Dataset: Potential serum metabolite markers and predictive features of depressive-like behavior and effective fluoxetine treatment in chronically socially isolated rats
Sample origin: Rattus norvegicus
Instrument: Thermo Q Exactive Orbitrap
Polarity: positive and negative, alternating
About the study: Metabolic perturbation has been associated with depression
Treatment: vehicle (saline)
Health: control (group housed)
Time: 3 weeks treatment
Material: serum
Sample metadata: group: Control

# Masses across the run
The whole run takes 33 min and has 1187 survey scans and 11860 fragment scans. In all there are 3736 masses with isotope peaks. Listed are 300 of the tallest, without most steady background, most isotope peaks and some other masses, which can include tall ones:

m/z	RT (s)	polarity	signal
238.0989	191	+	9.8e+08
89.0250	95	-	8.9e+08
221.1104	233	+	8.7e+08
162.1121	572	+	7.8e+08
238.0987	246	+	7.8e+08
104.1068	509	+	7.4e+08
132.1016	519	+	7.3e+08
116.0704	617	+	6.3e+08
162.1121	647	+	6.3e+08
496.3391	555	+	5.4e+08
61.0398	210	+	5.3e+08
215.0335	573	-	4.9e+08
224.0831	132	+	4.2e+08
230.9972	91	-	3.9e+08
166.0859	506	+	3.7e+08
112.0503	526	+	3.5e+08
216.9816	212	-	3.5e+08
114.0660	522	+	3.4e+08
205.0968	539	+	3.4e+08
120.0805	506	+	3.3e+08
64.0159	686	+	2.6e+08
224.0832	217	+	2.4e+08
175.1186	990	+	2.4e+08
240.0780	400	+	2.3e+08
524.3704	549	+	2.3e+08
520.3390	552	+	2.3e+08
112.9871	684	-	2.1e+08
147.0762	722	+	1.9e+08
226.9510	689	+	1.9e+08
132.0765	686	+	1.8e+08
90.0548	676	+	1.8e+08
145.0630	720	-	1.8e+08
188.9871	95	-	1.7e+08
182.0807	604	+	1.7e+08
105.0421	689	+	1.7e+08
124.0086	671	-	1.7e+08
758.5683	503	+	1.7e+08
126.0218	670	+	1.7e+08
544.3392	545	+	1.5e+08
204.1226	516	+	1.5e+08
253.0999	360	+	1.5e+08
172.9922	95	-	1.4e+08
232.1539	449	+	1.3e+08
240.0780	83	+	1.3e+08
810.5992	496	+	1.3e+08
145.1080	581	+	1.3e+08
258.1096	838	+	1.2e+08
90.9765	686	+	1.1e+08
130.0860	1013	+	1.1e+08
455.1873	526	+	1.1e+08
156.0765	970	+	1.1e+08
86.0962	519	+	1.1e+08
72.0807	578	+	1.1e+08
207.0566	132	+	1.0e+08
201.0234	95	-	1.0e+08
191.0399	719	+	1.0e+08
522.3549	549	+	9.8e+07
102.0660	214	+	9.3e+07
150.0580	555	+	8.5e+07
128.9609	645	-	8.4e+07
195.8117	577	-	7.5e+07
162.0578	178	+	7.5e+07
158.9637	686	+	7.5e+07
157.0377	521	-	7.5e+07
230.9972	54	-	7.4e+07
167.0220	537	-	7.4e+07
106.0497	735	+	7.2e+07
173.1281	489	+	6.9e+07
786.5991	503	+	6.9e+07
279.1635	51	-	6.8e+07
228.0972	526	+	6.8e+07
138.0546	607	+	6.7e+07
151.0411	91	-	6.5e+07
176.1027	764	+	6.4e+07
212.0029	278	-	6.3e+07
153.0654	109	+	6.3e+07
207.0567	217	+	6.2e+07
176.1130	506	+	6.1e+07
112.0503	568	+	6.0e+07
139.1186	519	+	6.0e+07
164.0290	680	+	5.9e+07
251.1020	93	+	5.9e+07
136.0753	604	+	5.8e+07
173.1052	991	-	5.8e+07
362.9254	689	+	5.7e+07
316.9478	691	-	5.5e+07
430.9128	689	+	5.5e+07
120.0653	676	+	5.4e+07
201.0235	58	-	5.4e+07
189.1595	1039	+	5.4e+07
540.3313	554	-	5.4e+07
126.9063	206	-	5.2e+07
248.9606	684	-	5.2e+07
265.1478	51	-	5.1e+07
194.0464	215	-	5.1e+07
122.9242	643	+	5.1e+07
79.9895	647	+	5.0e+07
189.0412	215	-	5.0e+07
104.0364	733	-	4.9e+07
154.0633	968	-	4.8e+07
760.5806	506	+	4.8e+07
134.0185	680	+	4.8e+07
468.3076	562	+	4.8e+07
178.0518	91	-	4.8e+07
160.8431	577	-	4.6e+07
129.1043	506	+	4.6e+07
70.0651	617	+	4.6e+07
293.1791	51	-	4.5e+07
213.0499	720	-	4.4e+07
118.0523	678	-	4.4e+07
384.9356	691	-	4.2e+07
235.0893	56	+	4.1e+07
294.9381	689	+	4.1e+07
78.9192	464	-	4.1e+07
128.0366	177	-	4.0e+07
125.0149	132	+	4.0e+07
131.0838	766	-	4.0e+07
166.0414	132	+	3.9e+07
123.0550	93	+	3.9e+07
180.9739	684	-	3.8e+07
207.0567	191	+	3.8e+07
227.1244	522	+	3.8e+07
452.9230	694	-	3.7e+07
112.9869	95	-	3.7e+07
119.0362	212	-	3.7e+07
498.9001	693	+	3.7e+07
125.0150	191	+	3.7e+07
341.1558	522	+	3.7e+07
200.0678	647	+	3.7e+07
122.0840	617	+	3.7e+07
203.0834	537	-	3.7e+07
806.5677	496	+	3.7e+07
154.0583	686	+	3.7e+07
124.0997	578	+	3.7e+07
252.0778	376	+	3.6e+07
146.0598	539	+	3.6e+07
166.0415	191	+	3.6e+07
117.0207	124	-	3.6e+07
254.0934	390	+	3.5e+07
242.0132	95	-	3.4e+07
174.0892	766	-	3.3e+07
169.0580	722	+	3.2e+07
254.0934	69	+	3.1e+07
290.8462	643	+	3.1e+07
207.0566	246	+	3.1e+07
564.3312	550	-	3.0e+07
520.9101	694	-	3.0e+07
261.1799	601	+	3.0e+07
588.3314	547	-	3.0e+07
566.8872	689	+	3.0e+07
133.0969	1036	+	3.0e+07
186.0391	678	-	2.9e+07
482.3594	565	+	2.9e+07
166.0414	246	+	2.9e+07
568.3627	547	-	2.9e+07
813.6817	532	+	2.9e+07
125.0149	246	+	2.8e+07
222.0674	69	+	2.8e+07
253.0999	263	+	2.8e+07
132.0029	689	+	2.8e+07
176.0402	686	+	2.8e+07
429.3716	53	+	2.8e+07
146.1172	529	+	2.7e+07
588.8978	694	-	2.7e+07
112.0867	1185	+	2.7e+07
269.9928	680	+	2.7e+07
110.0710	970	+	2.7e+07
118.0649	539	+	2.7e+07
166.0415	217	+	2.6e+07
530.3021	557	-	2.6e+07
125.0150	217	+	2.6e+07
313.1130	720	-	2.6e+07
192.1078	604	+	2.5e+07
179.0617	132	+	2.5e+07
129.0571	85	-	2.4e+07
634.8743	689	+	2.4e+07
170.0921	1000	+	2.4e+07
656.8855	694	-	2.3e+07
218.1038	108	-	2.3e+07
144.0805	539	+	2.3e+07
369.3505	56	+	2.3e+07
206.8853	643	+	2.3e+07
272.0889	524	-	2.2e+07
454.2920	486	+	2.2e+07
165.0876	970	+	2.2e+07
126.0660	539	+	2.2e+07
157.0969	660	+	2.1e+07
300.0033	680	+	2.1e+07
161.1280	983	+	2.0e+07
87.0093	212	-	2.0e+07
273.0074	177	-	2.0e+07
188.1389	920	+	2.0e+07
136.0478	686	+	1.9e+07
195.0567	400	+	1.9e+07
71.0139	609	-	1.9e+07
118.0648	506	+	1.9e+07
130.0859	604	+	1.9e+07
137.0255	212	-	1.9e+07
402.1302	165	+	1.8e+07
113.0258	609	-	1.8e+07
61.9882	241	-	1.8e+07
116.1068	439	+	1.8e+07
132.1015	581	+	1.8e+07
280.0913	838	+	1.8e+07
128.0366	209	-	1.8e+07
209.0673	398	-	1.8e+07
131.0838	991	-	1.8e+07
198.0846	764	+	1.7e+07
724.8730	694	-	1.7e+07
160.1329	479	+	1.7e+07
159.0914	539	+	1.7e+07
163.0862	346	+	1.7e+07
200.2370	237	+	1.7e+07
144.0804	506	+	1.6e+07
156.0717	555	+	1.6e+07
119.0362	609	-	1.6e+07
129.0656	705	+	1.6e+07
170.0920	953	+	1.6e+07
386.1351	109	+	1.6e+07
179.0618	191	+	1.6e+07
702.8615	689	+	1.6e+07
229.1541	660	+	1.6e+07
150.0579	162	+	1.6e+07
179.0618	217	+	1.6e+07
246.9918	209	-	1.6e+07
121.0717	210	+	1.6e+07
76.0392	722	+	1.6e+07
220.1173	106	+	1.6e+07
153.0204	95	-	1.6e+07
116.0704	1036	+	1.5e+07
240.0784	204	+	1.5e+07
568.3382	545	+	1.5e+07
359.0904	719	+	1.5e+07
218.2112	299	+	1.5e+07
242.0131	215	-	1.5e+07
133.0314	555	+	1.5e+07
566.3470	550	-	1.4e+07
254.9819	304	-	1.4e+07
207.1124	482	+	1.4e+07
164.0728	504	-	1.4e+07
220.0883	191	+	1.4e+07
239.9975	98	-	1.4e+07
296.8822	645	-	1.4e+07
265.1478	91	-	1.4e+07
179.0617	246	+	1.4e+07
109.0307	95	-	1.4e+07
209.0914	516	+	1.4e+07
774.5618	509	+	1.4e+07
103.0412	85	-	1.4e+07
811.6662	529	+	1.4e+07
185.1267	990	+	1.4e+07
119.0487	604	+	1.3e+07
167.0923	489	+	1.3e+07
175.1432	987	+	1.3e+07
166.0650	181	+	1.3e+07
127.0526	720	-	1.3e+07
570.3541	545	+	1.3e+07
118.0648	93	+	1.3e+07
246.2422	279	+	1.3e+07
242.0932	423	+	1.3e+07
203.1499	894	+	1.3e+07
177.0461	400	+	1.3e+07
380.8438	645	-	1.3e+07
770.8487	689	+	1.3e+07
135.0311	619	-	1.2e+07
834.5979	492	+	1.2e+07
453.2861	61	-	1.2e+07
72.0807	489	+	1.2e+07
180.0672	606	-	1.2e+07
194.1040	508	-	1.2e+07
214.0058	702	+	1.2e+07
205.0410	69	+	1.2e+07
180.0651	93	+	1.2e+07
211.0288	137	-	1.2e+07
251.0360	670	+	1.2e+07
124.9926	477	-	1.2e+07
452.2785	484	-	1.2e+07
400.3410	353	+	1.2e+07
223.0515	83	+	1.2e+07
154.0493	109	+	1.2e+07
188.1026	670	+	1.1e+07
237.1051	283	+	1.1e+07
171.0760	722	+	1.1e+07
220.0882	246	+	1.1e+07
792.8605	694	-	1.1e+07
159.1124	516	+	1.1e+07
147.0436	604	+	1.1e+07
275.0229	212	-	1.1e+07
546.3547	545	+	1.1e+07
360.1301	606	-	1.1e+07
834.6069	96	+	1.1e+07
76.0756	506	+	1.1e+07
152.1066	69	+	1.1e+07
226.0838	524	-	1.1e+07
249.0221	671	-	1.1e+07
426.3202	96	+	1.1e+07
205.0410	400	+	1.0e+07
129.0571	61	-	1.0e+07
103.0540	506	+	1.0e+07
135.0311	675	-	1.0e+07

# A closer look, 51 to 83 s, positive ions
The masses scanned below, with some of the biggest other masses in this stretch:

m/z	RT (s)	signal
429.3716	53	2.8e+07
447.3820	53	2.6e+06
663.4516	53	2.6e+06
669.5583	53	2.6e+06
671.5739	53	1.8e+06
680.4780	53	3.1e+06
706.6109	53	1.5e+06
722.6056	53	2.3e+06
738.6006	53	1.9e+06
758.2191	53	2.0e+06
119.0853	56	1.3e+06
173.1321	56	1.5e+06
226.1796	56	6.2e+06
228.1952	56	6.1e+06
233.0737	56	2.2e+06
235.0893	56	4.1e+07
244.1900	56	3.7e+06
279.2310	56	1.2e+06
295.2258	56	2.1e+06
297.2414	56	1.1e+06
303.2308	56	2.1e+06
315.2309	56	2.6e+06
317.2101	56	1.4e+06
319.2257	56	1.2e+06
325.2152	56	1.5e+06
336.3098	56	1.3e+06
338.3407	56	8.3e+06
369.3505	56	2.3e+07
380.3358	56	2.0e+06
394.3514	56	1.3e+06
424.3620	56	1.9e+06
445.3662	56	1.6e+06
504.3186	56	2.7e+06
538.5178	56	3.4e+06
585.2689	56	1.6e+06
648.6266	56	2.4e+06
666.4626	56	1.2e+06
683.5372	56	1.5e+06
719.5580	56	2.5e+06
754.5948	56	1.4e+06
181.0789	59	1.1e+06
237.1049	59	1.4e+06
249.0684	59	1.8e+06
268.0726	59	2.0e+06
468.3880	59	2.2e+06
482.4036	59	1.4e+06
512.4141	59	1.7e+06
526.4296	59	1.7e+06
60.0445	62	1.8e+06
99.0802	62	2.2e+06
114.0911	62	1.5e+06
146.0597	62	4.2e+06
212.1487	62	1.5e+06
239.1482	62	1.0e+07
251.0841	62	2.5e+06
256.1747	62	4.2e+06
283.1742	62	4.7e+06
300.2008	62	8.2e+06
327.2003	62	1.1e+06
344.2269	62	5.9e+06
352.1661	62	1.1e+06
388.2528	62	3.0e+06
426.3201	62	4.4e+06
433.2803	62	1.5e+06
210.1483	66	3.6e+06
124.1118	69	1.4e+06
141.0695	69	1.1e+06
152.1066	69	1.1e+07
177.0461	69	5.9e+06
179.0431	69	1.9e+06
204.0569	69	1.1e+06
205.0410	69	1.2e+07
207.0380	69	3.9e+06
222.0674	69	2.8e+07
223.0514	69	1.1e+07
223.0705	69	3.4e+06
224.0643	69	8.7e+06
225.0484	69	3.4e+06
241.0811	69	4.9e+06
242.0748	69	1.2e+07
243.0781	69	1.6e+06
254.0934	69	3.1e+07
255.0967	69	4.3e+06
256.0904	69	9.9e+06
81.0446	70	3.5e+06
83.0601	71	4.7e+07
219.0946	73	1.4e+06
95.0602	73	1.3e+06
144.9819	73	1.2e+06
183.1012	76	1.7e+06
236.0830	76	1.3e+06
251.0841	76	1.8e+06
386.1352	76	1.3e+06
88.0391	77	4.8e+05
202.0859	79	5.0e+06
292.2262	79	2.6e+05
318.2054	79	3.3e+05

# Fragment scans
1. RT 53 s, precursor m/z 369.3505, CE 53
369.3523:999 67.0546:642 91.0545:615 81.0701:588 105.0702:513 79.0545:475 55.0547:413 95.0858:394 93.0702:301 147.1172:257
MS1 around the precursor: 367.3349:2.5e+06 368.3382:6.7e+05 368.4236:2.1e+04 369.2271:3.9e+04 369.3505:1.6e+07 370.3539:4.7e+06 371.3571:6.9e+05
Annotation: Composition C27H45+; not identified further. Estimated probability 0.98.
Fragment ions:
m/z 369.3523 precursor
m/z 147.1172 C11H15+
m/z 105.0702 C8H9+
m/z 95.0858 C7H11+
m/z 93.0702 C7H9+
m/z 91.0545 C7H7+
m/z 81.0701 C6H9+
m/z 79.0545 C6H7+
m/z 67.0546 C5H7+
m/z 55.0547 C4H7+

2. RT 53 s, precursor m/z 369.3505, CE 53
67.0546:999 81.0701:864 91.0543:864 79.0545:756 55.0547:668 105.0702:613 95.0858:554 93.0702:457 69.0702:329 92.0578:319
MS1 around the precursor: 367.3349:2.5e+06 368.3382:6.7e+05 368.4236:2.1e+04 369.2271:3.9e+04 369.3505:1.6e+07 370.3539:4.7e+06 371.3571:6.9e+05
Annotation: Composition C27H45+; not identified further. Estimated probability 0.98.
Fragment ions:
m/z 105.0702 C8H9+
m/z 95.0858 C7H11+
m/z 93.0702 C7H9+
m/z 91.0543 C7H7+
m/z 81.0701 C6H9+
m/z 79.0545 C6H7+
m/z 69.0702 C5H9+
m/z 67.0546 C5H7+
m/z 55.0547 C4H7+

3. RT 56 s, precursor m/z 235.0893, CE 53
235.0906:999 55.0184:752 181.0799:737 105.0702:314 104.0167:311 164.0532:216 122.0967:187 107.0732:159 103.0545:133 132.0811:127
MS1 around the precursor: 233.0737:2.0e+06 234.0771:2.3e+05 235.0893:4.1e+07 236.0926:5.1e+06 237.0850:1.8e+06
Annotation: C12H15N2OS+; most likely C12H14N2OS as [M+H]+. No structure assigned. Estimated probability 0.95. Class: Benzene and substituted derivatives.
Fragment ions:
m/z 235.0906 precursor
m/z 181.0799 C9H13N2S+ (loss of C3H2O)
m/z 164.0532 C9H10NS+ (loss of C3H5NO)
m/z 132.0811 C9H10N+ (loss of C3H5NOS)
m/z 122.0967 C8H12N+ (loss of C4H3NOS)
m/z 107.0732 C7H9N+•
m/z 105.0702 C8H9+ (loss of C4H6N2OS)
m/z 104.0167 C3H6NOS+ (loss of C9H9N)
m/z 103.0545 C8H7+ (loss of C4H8N2OS)
m/z 55.0184 C3H3O+ (loss of C9H12N2S)
Ranked candidates for C12H14N2OS [M+H]+:
2-(2,6-dimethylphenyl)imino-1,3-thiazinan-4-one, Cc1cccc(C)c1N=C1NC(=O)CCS1 0.49
2-(2,4-dimethylphenyl)imino-1,3-thiazinan-4-one, Cc1ccc(N=C2NC(=O)CCS2)c(C)c1 0.13
other 0.38

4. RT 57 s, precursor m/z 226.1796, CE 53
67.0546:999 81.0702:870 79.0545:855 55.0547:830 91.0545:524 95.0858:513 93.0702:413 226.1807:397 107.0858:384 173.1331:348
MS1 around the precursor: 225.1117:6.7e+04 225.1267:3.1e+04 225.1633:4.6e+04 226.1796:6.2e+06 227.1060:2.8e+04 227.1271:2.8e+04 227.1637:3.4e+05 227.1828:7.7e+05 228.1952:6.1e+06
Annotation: Composition C13H24NO2+; not identified further. Estimated probability 1.00.
Fragment ions:
m/z 226.1807 precursor
m/z 173.1331 C13H17+ (loss of 2 H2O + NH3)
m/z 107.0858 C8H11+ (loss of C5H13NO2)
m/z 95.0858 C7H11+ (loss of C6H13NO2)
m/z 93.0702 C7H9+ (loss of C6H15NO2)
m/z 91.0545 C7H7+
m/z 81.0702 C6H9+ (loss of C7H15NO2)
m/z 79.0545 C6H7+ (loss of C7H17NO2)
m/z 67.0546 C5H7+ (loss of C8H17NO2)
m/z 55.0547 C4H7+ (loss of C9H17NO2)

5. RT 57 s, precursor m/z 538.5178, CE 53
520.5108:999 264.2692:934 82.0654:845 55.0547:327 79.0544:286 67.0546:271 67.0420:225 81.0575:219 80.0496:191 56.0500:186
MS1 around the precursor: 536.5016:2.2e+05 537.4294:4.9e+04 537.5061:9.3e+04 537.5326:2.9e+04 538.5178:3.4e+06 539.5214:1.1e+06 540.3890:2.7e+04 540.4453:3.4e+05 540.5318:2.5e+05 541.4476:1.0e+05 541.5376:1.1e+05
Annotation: C34H68NO3+; most likely C34H67NO3 as [M+H]+. No structure assigned. Estimated probability 1.00. Class: Sphingolipids.
Fragment ions:
m/z 520.5108 C34H66NO2+ (loss of H2O)
m/z 264.2692 C18H34N+
m/z 82.0654 C5H8N+
m/z 80.0496 C5H6N+
m/z 79.0544 C6H7+
m/z 67.0546 C5H7+
m/z 56.0500 C3H6N+
m/z 55.0547 C4H7+

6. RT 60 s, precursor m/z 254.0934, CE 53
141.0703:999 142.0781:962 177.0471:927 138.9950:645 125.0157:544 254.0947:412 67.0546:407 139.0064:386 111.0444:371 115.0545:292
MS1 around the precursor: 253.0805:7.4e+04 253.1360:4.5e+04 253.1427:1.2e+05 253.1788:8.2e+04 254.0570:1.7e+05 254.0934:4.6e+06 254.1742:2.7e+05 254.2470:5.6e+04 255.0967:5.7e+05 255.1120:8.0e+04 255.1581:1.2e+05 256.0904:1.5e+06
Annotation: Tentative composition C13H17ClNO2+. Estimated probability 0.74.
Fragment ions:
m/z 254.0947 precursor
m/z 177.0471 C11H10Cl+ (loss of C2H7NO2)
m/z 142.0781 C11H10+•
m/z 141.0703 C11H9+
m/z 138.9950 C7H4ClO+ (loss of C6H13NO)
m/z 125.0157 C7H6Cl+ (loss of C6H11NO2)
m/z 115.0545 C9H7+ (loss of C4H10ClNO2)
m/z 111.0444 C6H7O2+ (loss of C7H10ClN)
m/z 67.0546 C5H7+ (loss of C8H10ClNO2)

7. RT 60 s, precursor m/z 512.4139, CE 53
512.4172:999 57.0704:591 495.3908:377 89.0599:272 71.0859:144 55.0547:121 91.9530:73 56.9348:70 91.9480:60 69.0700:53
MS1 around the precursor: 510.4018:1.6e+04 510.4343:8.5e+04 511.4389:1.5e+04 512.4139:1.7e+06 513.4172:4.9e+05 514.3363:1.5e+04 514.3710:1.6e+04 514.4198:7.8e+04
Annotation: Tentatively Dodecylheptaglycol, CCCCCCCCCCCCOCCOCCOCCOCCOCCOCCOCCO or a related isomer (C26H54O8, [M+NH4]+). Estimated probability 0.68. Class: Organooxygen compounds.
Fragment ions:
m/z 512.4172 precursor
m/z 495.3908 C26H55O8+ (loss of NH3)
m/z 89.0599 C4H9O2+
m/z 71.0859 C5H11+
m/z 69.0700 C5H9+
m/z 57.0704 C4H9+
m/z 55.0547 C4H7+

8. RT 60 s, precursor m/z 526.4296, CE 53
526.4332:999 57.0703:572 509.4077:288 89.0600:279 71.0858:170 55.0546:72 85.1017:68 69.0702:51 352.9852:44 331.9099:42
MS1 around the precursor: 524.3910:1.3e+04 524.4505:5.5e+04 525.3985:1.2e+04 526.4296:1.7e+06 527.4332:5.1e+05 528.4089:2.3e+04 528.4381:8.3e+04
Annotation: C27H60NO8+; most likely C27H56O8 as [M+NH4]+. No structure assigned. Estimated probability 0.87. Class: Organooxygen compounds.
Fragment ions:
m/z 526.4332 precursor
m/z 509.4077 C27H57O8+ (loss of NH3)
m/z 85.1017 C6H13+
m/z 71.0858 C5H11+
m/z 69.0702 C5H9+
m/z 57.0703 C4H9+
m/z 55.0546 C4H7+
Ranked candidates for C27H56O8 [M+NH4]+:
CCCCCCCCCCCCCOCCOCCOCCOCCOCCOCCOCCO 0.51
CC(C)CCCCCCCCCCOCCOCCOCCOCCOCCOCCOCCO 0.10
other 0.39

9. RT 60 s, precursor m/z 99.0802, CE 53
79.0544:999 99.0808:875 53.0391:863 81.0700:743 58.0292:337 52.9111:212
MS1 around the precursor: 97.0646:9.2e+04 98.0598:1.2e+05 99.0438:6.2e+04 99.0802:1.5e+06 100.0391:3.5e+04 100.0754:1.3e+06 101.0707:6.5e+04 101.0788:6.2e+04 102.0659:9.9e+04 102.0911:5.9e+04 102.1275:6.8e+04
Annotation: Composition C6H11O+; not identified further. Estimated probability 0.99.
Fragment ions:
m/z 99.0808 precursor
m/z 81.0700 C6H9+ (loss of H2O)
m/z 53.0391 C4H5+ (loss of C2H6O)
Ranked candidates for C6H10O [M+H]+:
1-methylspiro[2.2]pentan-2-ol, CC1C(O)C12CC2 0.23
7-oxabicyclo[2.2.1]heptane, C1CC2CCC1O2 0.07
1-cyclopropylcyclopropan-1-ol, OC1(C2CC2)CC1 0.07
5-methylbicyclo[2.1.0]pentan-1-ol, CC1C2CCC12O 0.06
2-methylcyclopentanone, CC1CCCC1=O 0.05
other 0.52

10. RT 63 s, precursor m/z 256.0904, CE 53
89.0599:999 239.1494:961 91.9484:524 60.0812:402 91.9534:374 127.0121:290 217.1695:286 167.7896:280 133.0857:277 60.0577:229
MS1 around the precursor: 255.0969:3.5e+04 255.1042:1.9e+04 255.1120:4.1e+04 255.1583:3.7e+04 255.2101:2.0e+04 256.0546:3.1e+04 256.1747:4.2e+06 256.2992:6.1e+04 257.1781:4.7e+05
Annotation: Tentative composition C13H17ClNO2+. What was isolated is the M+2 isotope of that ion. The spectrum may be mixed.

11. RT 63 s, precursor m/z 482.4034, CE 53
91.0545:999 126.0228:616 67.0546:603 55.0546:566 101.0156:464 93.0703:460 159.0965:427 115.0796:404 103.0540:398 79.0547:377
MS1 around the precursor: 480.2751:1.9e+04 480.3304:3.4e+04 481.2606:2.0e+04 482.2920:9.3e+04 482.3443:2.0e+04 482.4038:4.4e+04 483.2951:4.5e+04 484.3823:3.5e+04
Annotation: C25H56NO7+; most likely C25H52O7 as [M+NH4]+. No structure assigned. Estimated probability 0.84. Class: Organooxygen compounds. This scan alone may not settle the call. The spectrum may be mixed.
Fragment ions:
m/z 103.0540 C8H7+
m/z 93.0703 C7H9+
m/z 91.0545 C7H7+
m/z 79.0547 C6H7+
m/z 67.0546 C5H7+
m/z 55.0546 C4H7+
Ranked candidates for C25H52O7 [M+NH4]+:
CCCCCCCCCCCCCOCCOCCOCCOCCOCCOCCO 0.39
CC(C)CCCCCCCCCCOCCOCCOCCOCCOCCOCCO 0.06
other 0.55

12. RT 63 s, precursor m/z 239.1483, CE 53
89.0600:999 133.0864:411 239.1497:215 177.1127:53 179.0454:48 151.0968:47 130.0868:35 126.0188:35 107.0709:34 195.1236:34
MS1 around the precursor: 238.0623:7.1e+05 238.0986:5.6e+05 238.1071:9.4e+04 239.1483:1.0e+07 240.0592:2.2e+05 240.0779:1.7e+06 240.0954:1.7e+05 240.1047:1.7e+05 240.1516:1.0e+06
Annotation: Likely pentaethylene glycol, OCCOCCOCCOCCOCCO (C10H22O6, [M+H]+). Estimated probability 0.88.
Fragment ions:
m/z 239.1497 precursor
m/z 177.1127 C8H17O4+ (piece *CCOCCOCCOCCO)
m/z 151.0968 C6H15O4+ (piece *OCCOCCOCCO)
m/z 133.0864 C6H13O3+ (piece *CCOCCOCCO)
m/z 89.0600 C4H9O2+ (piece *CCOCCO)
Ranked candidates for C10H22O6 [M+H]+:
pentaethylene glycol, OCCOCCOCCOCCOCCO 0.88
other 0.12

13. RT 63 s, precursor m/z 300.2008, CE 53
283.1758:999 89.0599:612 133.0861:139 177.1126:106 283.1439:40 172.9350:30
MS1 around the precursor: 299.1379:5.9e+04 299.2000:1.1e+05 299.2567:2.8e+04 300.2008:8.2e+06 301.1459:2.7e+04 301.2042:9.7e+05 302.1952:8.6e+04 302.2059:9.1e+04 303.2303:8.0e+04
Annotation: [M+NH4]+ of C12H26O7; best candidate, uncertain: Hexaethylene glycol, OCCOCCOCCOCCOCCOCCO. Estimated probability 0.68. Class: Organooxygen compounds.
Fragment ions:
m/z 283.1758 C12H27O7+ (loss of NH3)
m/z 133.0861 C6H13O3+
m/z 89.0599 C4H9O2+
Ranked candidates for C12H26O7 [M+NH4]+:
Hexaethylene glycol, OCCOCCOCCOCCOCCOCCO 0.68
other 0.32

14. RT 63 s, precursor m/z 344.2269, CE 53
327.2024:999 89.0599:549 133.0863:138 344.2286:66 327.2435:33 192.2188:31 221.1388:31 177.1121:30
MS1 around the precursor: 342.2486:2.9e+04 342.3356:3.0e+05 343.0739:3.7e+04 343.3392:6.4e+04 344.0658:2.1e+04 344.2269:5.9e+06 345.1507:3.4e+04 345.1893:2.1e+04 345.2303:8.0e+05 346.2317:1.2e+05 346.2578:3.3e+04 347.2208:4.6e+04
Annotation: [M+NH4]+ of C14H30O8: heptaethylene glycol, OCCOCCOCCOCCOCCOCCOCCO, or an isomer much like it. Estimated probability 0.94. Class: Organooxygen compounds.
Fragment ions:
m/z 344.2286 precursor
m/z 327.2024 C14H31O8+ (loss of NH3)
m/z 133.0863 C6H13O3+
m/z 89.0599 C4H9O2+
Ranked candidates for C14H30O8 [M+NH4]+:
heptaethylene glycol, OCCOCCOCCOCCOCCOCCOCCO 0.46
other 0.54

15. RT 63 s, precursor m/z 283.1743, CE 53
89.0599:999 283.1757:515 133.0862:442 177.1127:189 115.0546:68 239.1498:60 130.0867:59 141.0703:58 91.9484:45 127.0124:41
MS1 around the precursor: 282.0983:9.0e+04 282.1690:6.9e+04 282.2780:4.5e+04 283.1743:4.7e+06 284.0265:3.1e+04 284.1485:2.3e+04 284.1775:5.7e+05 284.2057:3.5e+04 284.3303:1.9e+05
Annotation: Elutes with scan 13, and together they fit one molecule, C12H26O7, as [M+NH4]+ there and [M+H]+ here. C12H26O7, seen as [M+H]+. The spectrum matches Hexaethylene glycol, OCCOCCOCCOCCOCCOCCO (MSI level 2).
Fragment ions:
m/z 283.1757 precursor
m/z 239.1498 C10H23O6+ (loss of C2H4O)
m/z 177.1127 C8H17O4+ (piece *CCOCCOCCOCCO)
m/z 133.0862 C6H13O3+ (piece *CCOCCOCCO)
m/z 89.0599 C4H9O2+ (piece *CCOCCO)

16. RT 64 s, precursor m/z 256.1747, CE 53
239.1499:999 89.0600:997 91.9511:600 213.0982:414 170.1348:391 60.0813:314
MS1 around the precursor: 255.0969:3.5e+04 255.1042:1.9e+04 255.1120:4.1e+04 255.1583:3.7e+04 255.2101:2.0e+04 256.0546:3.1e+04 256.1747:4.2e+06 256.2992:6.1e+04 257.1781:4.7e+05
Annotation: Comes out with scan 12, and the two masses fit one molecule, C10H22O6, as [M+H]+ there and [M+NH4]+ here. The ion is then C10H26NO6+.
Fragment ions:
m/z 239.1499 C10H23O6+ (loss of NH3)
m/z 89.0600 C4H9O2+

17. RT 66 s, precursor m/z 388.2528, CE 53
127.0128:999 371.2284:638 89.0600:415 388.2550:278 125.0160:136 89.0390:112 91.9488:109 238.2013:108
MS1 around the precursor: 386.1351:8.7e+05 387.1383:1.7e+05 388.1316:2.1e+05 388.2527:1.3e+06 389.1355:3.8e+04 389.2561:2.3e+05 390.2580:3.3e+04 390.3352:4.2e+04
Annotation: Tentative composition C16H38NO9+.

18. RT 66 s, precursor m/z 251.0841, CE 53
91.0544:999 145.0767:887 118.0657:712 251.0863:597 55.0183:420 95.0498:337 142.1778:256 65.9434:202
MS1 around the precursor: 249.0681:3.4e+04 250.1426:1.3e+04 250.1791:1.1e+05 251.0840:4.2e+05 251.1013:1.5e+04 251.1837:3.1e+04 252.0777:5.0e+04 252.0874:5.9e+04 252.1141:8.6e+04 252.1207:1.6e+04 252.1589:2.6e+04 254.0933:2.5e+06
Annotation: Composition C12H15N2O2S+; not identified further. Estimated probability 0.95.
Fragment ions:
m/z 251.0863 precursor
m/z 145.0767 C9H9N2+ (loss of C3H6O2S)
m/z 118.0657 C8H8N+ (loss of C4H7NO2S)
m/z 95.0498 C6H7O+ (loss of C6H8N2OS)
m/z 91.0544 C7H7+ (loss of C5H8N2O2S)
m/z 55.0183 C3H3O+ (loss of C9H12N2OS)

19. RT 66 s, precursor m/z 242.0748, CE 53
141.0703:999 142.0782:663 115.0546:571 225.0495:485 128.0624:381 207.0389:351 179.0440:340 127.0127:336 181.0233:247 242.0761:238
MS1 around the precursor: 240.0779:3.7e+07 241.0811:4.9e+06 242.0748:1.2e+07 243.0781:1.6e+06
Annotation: [M+H]+ of C12H14ClNO2; best candidate, uncertain: Hydroxynorketamine, NC1(c2ccccc2Cl)CCCC(O)C1=O. Estimated probability 0.58. Class: Benzene and substituted derivatives. What was isolated is the M+2 isotope of that ion.

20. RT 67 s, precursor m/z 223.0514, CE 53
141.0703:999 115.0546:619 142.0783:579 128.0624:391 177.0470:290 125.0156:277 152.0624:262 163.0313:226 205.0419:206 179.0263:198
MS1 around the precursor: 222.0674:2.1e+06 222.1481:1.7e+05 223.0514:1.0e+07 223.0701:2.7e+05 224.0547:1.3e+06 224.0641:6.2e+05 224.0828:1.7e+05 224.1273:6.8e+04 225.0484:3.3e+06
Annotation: C12H12ClO2+; most likely C12H11ClO2 as [M+H]+. No structure assigned. Estimated probability 0.83.
Fragment ions:
m/z 205.0419 C12H10ClO+ (loss of H2O)
m/z 179.0263 C10H8ClO+ (loss of C2H4O)
m/z 177.0470 C11H10Cl+ (loss of CH2O2)
m/z 163.0313 C10H8Cl+ (loss of C2H4O2)
m/z 152.0624 C12H8+•
m/z 142.0783 C11H10+•
m/z 141.0703 C11H9+ (loss of CH3ClO2)
m/z 128.0624 C10H8+•
m/z 125.0156 C7H6Cl+ (loss of C5H6O2)
m/z 115.0546 C9H7+ (loss of C3H5ClO2)

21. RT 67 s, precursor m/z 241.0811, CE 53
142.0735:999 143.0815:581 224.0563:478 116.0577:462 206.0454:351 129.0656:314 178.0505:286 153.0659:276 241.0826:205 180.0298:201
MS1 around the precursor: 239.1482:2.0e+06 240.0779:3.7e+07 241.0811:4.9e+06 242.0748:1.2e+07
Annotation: Composition C12H15ClNO2+; not identified further. What was isolated is the M+1 isotope of that ion.

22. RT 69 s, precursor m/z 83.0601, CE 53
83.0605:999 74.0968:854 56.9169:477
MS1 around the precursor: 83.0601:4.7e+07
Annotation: Composition C4H7N2+; not identified further. This scan alone may not settle the call. Much of the strong signal is not assigned to this ion.

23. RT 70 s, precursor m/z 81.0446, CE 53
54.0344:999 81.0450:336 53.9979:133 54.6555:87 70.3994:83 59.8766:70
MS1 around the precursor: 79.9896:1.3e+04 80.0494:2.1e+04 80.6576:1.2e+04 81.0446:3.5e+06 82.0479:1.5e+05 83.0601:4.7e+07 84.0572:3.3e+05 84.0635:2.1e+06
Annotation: C4H5N2+; most likely C4H4N2 as [M+H]+. No structure assigned. Estimated probability 0.88.
Fragment ions:
m/z 81.0450 precursor
m/z 54.0344 C3H4N+ (loss of HCN)
Ranked candidates for C4H4N2 [M+H]+:
Pyrimidine, c1cncnc1 0.29
Pyridazine, c1ccnnc1 0.07
Pyrazine, c1cnccn1 0.07
other 0.57

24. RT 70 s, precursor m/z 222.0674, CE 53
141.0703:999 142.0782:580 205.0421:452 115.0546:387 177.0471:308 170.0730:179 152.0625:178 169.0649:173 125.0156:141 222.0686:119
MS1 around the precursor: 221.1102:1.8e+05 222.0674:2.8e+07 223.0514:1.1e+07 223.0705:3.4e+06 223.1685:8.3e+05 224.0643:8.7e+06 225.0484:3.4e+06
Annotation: Likely Dehydronorketamine, NC1(c2ccccc2Cl)CCC=CC1=O (C12H12ClNO, [M+H]+). Estimated probability 0.76. Class: Benzene and substituted derivatives.
Fragment ions:
m/z 222.0686 precursor
m/z 205.0421 C12H10ClO+ (loss of NH3)
m/z 177.0471 C11H10Cl+ (loss of CH3NO)
m/z 169.0649 C9H12ClN+•
m/z 152.0625 C12H8+•
m/z 142.0782 C11H10+•
m/z 141.0703 C11H9+ (loss of CH4ClNO)
m/z 125.0156 C7H6Cl+ chlorobenzyl
m/z 115.0546 C9H7+ (loss of C3H6ClNO)
Ranked candidates for C12H12ClNO [M+H]+:
Dehydronorketamine, NC1(c2ccccc2Cl)CCC=CC1=O 0.76
other 0.24

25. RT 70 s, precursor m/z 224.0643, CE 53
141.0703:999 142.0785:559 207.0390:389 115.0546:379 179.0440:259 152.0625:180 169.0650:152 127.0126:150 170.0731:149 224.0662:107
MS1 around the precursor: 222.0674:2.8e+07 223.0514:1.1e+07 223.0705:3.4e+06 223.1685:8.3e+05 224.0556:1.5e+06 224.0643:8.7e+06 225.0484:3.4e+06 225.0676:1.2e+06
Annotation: Likely Dehydronorketamine, NC1(c2ccccc2Cl)CCC=CC1=O (C12H12ClNO, [M+H]+). Estimated probability 0.71. Class: Benzene and substituted derivatives. What was isolated is the M+2 isotope of that ion.

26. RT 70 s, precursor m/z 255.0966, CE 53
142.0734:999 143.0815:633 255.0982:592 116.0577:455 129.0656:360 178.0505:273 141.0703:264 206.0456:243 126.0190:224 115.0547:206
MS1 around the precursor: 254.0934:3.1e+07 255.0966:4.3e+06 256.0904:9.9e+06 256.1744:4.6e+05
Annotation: Unknown.

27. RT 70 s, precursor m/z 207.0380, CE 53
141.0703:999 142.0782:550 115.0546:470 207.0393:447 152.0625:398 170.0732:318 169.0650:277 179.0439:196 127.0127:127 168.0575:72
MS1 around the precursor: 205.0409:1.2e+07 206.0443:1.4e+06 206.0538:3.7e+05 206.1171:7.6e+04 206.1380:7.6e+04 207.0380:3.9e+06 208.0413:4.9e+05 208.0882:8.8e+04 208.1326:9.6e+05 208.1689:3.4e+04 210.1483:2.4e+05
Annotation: Composition C12H10ClO+; not identified further. What was isolated is the M+2 isotope of that ion. Estimated probability 0.97.

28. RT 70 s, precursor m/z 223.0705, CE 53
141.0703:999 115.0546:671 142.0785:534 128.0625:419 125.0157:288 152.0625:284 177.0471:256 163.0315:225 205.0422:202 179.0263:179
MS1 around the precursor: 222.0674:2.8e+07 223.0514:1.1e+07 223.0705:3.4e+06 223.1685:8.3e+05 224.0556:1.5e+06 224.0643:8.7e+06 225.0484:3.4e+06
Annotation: Likely Dehydronorketamine, NC1(c2ccccc2Cl)CCC=CC1=O (C12H12ClNO, [M+H]+). Estimated probability 0.71. Class: Benzene and substituted derivatives. What was isolated is the M+1 isotope of that ion. The spectrum may be mixed.

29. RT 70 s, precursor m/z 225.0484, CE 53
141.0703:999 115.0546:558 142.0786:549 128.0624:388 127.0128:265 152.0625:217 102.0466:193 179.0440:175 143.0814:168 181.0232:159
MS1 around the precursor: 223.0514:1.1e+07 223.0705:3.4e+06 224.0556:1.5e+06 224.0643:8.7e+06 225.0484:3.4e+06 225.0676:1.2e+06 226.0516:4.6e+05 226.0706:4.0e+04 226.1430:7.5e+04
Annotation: C12H12ClO2+; most likely C12H11ClO2 as [M+H]+. No structure assigned. What was isolated is the M+2 isotope of that ion. Estimated probability 0.78.

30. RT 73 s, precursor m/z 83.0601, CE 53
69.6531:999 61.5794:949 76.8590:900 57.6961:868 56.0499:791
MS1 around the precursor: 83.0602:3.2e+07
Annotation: Composition C4H7N2+; not identified further. This scan alone may not settle the call. Much of the strong signal is not assigned to this ion.

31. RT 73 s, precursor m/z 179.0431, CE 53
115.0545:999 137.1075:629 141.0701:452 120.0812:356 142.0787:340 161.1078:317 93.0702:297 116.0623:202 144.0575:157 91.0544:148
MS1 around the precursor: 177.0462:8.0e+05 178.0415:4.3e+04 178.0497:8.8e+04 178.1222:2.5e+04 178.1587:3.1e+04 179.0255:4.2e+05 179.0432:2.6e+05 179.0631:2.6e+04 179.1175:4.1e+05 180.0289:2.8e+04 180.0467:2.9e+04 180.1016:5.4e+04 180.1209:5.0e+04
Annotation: Unknown. The spectrum may be mixed.

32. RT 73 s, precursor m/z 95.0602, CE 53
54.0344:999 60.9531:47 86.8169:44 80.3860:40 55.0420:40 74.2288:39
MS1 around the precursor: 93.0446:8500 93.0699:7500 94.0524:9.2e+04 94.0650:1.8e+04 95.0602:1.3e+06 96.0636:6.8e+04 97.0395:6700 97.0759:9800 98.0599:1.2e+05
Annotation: Composition C5H7N2+; not identified further. Estimated probability 0.97.
Fragment ions:
m/z 54.0344 C3H4N+ (loss of C2H3N)

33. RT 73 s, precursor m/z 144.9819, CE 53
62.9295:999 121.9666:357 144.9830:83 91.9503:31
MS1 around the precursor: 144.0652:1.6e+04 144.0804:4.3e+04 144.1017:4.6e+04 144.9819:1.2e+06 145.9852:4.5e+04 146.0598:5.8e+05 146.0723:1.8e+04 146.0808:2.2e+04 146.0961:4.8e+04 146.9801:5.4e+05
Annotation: Reads as inorganic or metal-containing ion. Estimated probability 0.80.

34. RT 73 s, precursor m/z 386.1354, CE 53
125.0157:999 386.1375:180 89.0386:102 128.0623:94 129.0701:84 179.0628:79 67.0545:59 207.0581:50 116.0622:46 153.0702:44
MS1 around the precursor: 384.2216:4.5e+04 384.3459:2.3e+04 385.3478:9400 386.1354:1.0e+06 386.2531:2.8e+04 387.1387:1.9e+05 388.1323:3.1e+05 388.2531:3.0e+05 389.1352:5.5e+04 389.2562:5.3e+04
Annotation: Formula candidates: C17H25NO7P+ 0.36; C18H25ClNO6+ 0.31.

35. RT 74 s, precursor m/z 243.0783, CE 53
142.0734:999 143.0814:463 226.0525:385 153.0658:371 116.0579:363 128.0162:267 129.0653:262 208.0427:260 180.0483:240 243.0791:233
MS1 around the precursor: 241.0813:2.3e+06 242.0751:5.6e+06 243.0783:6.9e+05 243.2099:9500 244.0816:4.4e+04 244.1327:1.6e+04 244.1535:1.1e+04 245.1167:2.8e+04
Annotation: Mass differences fit NH3 to 226.0525, H2O + NH3 to 208.0427.

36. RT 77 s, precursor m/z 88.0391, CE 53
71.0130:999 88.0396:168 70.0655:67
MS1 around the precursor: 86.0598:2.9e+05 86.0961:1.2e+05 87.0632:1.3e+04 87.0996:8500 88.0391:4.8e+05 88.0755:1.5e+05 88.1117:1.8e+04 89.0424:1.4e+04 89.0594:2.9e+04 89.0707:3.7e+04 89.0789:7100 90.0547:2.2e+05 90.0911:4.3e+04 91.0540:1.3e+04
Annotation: Composition C3H6NO2+; not identified further. Estimated probability 1.00.
Fragment ions:
m/z 88.0396 precursor
m/z 71.0130 C3H3O2+ (loss of NH3)

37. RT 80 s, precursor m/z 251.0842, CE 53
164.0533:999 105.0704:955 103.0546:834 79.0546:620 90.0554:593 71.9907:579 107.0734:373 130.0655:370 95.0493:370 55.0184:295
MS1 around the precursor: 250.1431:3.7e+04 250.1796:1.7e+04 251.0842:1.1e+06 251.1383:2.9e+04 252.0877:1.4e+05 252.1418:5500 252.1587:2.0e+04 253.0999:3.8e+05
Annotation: Tentative composition C12H15N2O2S+. This ion alone may not settle the call. Estimated probability 0.84.
Fragment ions:
m/z 164.0533 C9H10NS+ (loss of C3H5NO2)
m/z 130.0655 C9H8N+ (loss of C3H7NO2S)
m/z 107.0734 C7H9N+•
m/z 105.0704 C8H9+ (loss of C4H6N2O2S)
m/z 103.0546 C8H7+ (loss of C4H8N2O2S)
m/z 95.0493 C6H7O+ (loss of C6H8N2OS)
m/z 90.0554 C3H8NO2+ (loss of C9H7NS)
m/z 79.0546 C6H7+ (loss of C6H8N2O2S)
m/z 71.9907 C2H2NS+ (loss of C10H13NO2)
m/z 55.0184 C3H3O+ (loss of C9H12N2OS)

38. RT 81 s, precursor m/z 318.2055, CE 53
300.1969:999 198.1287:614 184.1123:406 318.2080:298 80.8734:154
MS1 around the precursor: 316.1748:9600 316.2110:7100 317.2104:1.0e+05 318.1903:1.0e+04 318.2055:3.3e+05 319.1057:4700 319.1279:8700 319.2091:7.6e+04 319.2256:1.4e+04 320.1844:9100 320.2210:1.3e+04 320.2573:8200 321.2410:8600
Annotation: Composition C19H28NO3+; not identified further. Estimated probability 0.96.
Fragment ions:
m/z 318.2080 precursor
m/z 300.1969 C19H26NO2+ (loss of H2O)
m/z 198.1287 C14H16N+ (loss of C5H12O3)
m/z 184.1123 C13H14N+ (loss of C6H14O3)

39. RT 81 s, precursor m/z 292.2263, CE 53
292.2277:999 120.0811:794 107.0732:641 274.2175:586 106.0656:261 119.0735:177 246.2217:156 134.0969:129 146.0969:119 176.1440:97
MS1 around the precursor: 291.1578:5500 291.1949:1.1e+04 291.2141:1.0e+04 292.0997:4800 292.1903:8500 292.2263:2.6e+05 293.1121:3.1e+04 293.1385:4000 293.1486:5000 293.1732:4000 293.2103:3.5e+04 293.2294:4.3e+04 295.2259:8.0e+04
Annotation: Best formula C18H29NO2 as [M+H]+; not identified further.
Fragment ions:
m/z 292.2277 precursor
m/z 274.2175 C18H28NO+ (loss of H2O)
m/z 246.2217 C17H28N+ (loss of CH2O2)
m/z 176.1440 C12H18N+ (loss of C6H12O2)
m/z 146.0969 C10H12N+ (loss of C8H18O2)
m/z 134.0969 C9H12N+ (loss of C9H18O2)
m/z 120.0811 C8H10N+ (loss of C10H20O2)
m/z 119.0735 C8H9N+•
m/z 107.0732 C7H9N+•
m/z 106.0656 C7H8N+ (loss of C11H22O2)

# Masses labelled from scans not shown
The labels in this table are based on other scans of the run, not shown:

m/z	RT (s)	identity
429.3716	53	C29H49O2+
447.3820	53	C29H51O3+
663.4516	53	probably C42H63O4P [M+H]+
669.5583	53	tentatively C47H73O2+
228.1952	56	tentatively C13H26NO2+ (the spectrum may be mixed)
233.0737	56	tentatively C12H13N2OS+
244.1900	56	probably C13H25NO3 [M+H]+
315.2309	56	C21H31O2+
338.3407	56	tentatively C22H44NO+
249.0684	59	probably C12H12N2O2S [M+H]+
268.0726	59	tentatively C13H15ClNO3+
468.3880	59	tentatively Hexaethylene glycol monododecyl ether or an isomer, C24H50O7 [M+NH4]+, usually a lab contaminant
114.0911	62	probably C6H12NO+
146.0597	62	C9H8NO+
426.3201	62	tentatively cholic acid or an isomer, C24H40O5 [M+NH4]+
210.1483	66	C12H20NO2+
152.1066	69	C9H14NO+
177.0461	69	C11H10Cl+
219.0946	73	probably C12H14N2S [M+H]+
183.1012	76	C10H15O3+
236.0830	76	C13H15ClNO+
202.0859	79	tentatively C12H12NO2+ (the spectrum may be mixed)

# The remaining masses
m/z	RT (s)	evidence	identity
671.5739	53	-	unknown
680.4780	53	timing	probably [M+NH4]+ of the molecule that gives 663.4516 (C42H63O4P)
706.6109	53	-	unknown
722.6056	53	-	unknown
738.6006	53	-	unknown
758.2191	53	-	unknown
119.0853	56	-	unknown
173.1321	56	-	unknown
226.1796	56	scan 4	C13H24NO2+
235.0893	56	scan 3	probably C12H14N2OS [M+H]+
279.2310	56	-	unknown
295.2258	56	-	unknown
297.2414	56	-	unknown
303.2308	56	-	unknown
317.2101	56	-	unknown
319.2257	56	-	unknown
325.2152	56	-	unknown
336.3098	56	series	likely a PEG-type polymer or detergent, one of a series 44.026 Da apart in neutral mass
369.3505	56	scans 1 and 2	C27H45+
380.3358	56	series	likely a PEG-type polymer or detergent, one of a series 44.026 Da apart in neutral mass
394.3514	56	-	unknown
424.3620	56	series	likely a PEG-type polymer or detergent, one of a series 44.026 Da apart in neutral mass
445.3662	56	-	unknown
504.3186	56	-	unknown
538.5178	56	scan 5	probably C34H67NO3 [M+H]+
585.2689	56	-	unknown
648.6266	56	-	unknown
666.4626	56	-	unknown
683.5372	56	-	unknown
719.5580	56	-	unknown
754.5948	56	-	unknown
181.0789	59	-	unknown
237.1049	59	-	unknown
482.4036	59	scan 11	probably C25H52O7 [M+NH4]+ (the spectrum may be mixed)
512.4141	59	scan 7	tentatively Dodecylheptaglycol or an isomer, C26H54O8 [M+NH4]+, usually a lab contaminant
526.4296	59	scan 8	probably C27H56O8 [M+NH4]+
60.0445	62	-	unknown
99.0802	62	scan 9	C6H11O+
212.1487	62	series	likely a PEG-type polymer or detergent, one of a series 44.026 Da apart in neutral mass
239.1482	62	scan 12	likely pentaethylene glycol, C10H22O6 [M+H]+, usually a lab contaminant
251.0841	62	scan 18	C12H15N2O2S+
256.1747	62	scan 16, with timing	probably [M+NH4]+ of the molecule that gives 239.1482 (likely pentaethylene glycol), usually a lab contaminant
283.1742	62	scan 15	putatively Hexaethylene glycol, C12H26O7 [M+H]+, usually a lab contaminant
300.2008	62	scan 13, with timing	probably [M+NH4]+ of the molecule that gives 283.1742 (putatively Hexaethylene glycol), usually a lab contaminant
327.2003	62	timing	probably [M+H]+ of the molecule that gives 344.2269 (heptaethylene glycol or an isomer), usually a lab contaminant
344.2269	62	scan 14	heptaethylene glycol or an isomer, C14H30O8 [M+NH4]+, usually a lab contaminant
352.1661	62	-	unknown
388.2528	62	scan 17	tentatively C16H38NO9+, in a PEG-type series, so probably a contaminant
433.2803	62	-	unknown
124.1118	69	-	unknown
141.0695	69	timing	probably an in-source fragment of the molecule that gives 223.0514 (C12H11ClO2)
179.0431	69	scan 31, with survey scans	probably an isotope peak of 177.0461
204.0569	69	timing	probably [M+H-H2O]+ of the molecule that gives 222.0674 (likely Dehydronorketamine)
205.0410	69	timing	probably [M+H-NH3]+ of the molecule that gives 222.0674 (likely Dehydronorketamine)
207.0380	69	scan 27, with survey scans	probably an isotope peak of 205.0410
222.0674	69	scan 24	likely Dehydronorketamine, C12H12ClNO [M+H]+
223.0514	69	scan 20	probably C12H11ClO2 [M+H]+
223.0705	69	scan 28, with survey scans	probably an isotope peak of 222.0674
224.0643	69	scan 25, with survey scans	probably an isotope peak of 222.0674
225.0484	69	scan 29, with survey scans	probably an isotope peak of 223.0514
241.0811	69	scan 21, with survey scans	probably an isotope peak of 240.0779
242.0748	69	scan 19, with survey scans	probably an isotope peak of 240.0779
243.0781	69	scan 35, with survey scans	probably an isotope peak of 240.0779
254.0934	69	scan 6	tentatively C13H17ClNO2+
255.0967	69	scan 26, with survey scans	probably an isotope peak of 254.0934
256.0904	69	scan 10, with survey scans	probably an isotope peak of 254.0934
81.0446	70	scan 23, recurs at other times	probably C4H4N2 [M+H]+ (perhaps background, or a peak's tail)
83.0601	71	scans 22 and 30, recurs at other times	probably C4H7N2+ (the spectrum may be mixed) (perhaps background, or a peak's tail)
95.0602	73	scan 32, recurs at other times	C5H7N2+ (perhaps background, or a peak's tail)
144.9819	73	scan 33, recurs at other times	probably an inorganic or metal-containing ion (perhaps background, or a peak's tail)
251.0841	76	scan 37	tentatively C12H15N2O2S+
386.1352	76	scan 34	unknown
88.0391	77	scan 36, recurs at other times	C3H6NO2+ (perhaps background, or a peak's tail)
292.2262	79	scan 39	probably C18H29NO2 [M+H]+
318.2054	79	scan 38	C19H28NO3+

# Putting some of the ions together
- At 53 s, 2 masses probably come from one molecule, C42H63O4P: 663.4516 [M+H]+ and 680.4780 [M+NH4]+.
- At 62 s, 2 masses probably come from one molecule, likely pentaethylene glycol (C10H22O6), usually a lab contaminant: 239.1482 [M+H]+ and 256.1747 [M+NH4]+.
- At 62 s, 2 masses probably come from one molecule, heptaethylene glycol or an isomer (C14H30O8), usually a lab contaminant: 344.2269 [M+NH4]+ and 327.2003 [M+H]+.
- At 62 s, 2 masses probably come from one molecule, putatively Hexaethylene glycol (C12H26O7), usually a lab contaminant: 283.1742 [M+H]+ and 300.2008 [M+NH4]+.
- At 69 s, 3 masses probably come from one molecule, likely Dehydronorketamine (C12H12ClNO): 222.0674 [M+H]+, 204.0569 [M+H-H2O]+ and 205.0410 [M+H-NH3]+.
- At 69 s, 2 masses probably come from one molecule, C12H11ClO2: 223.0514 [M+H]+ and 141.0695 fragment.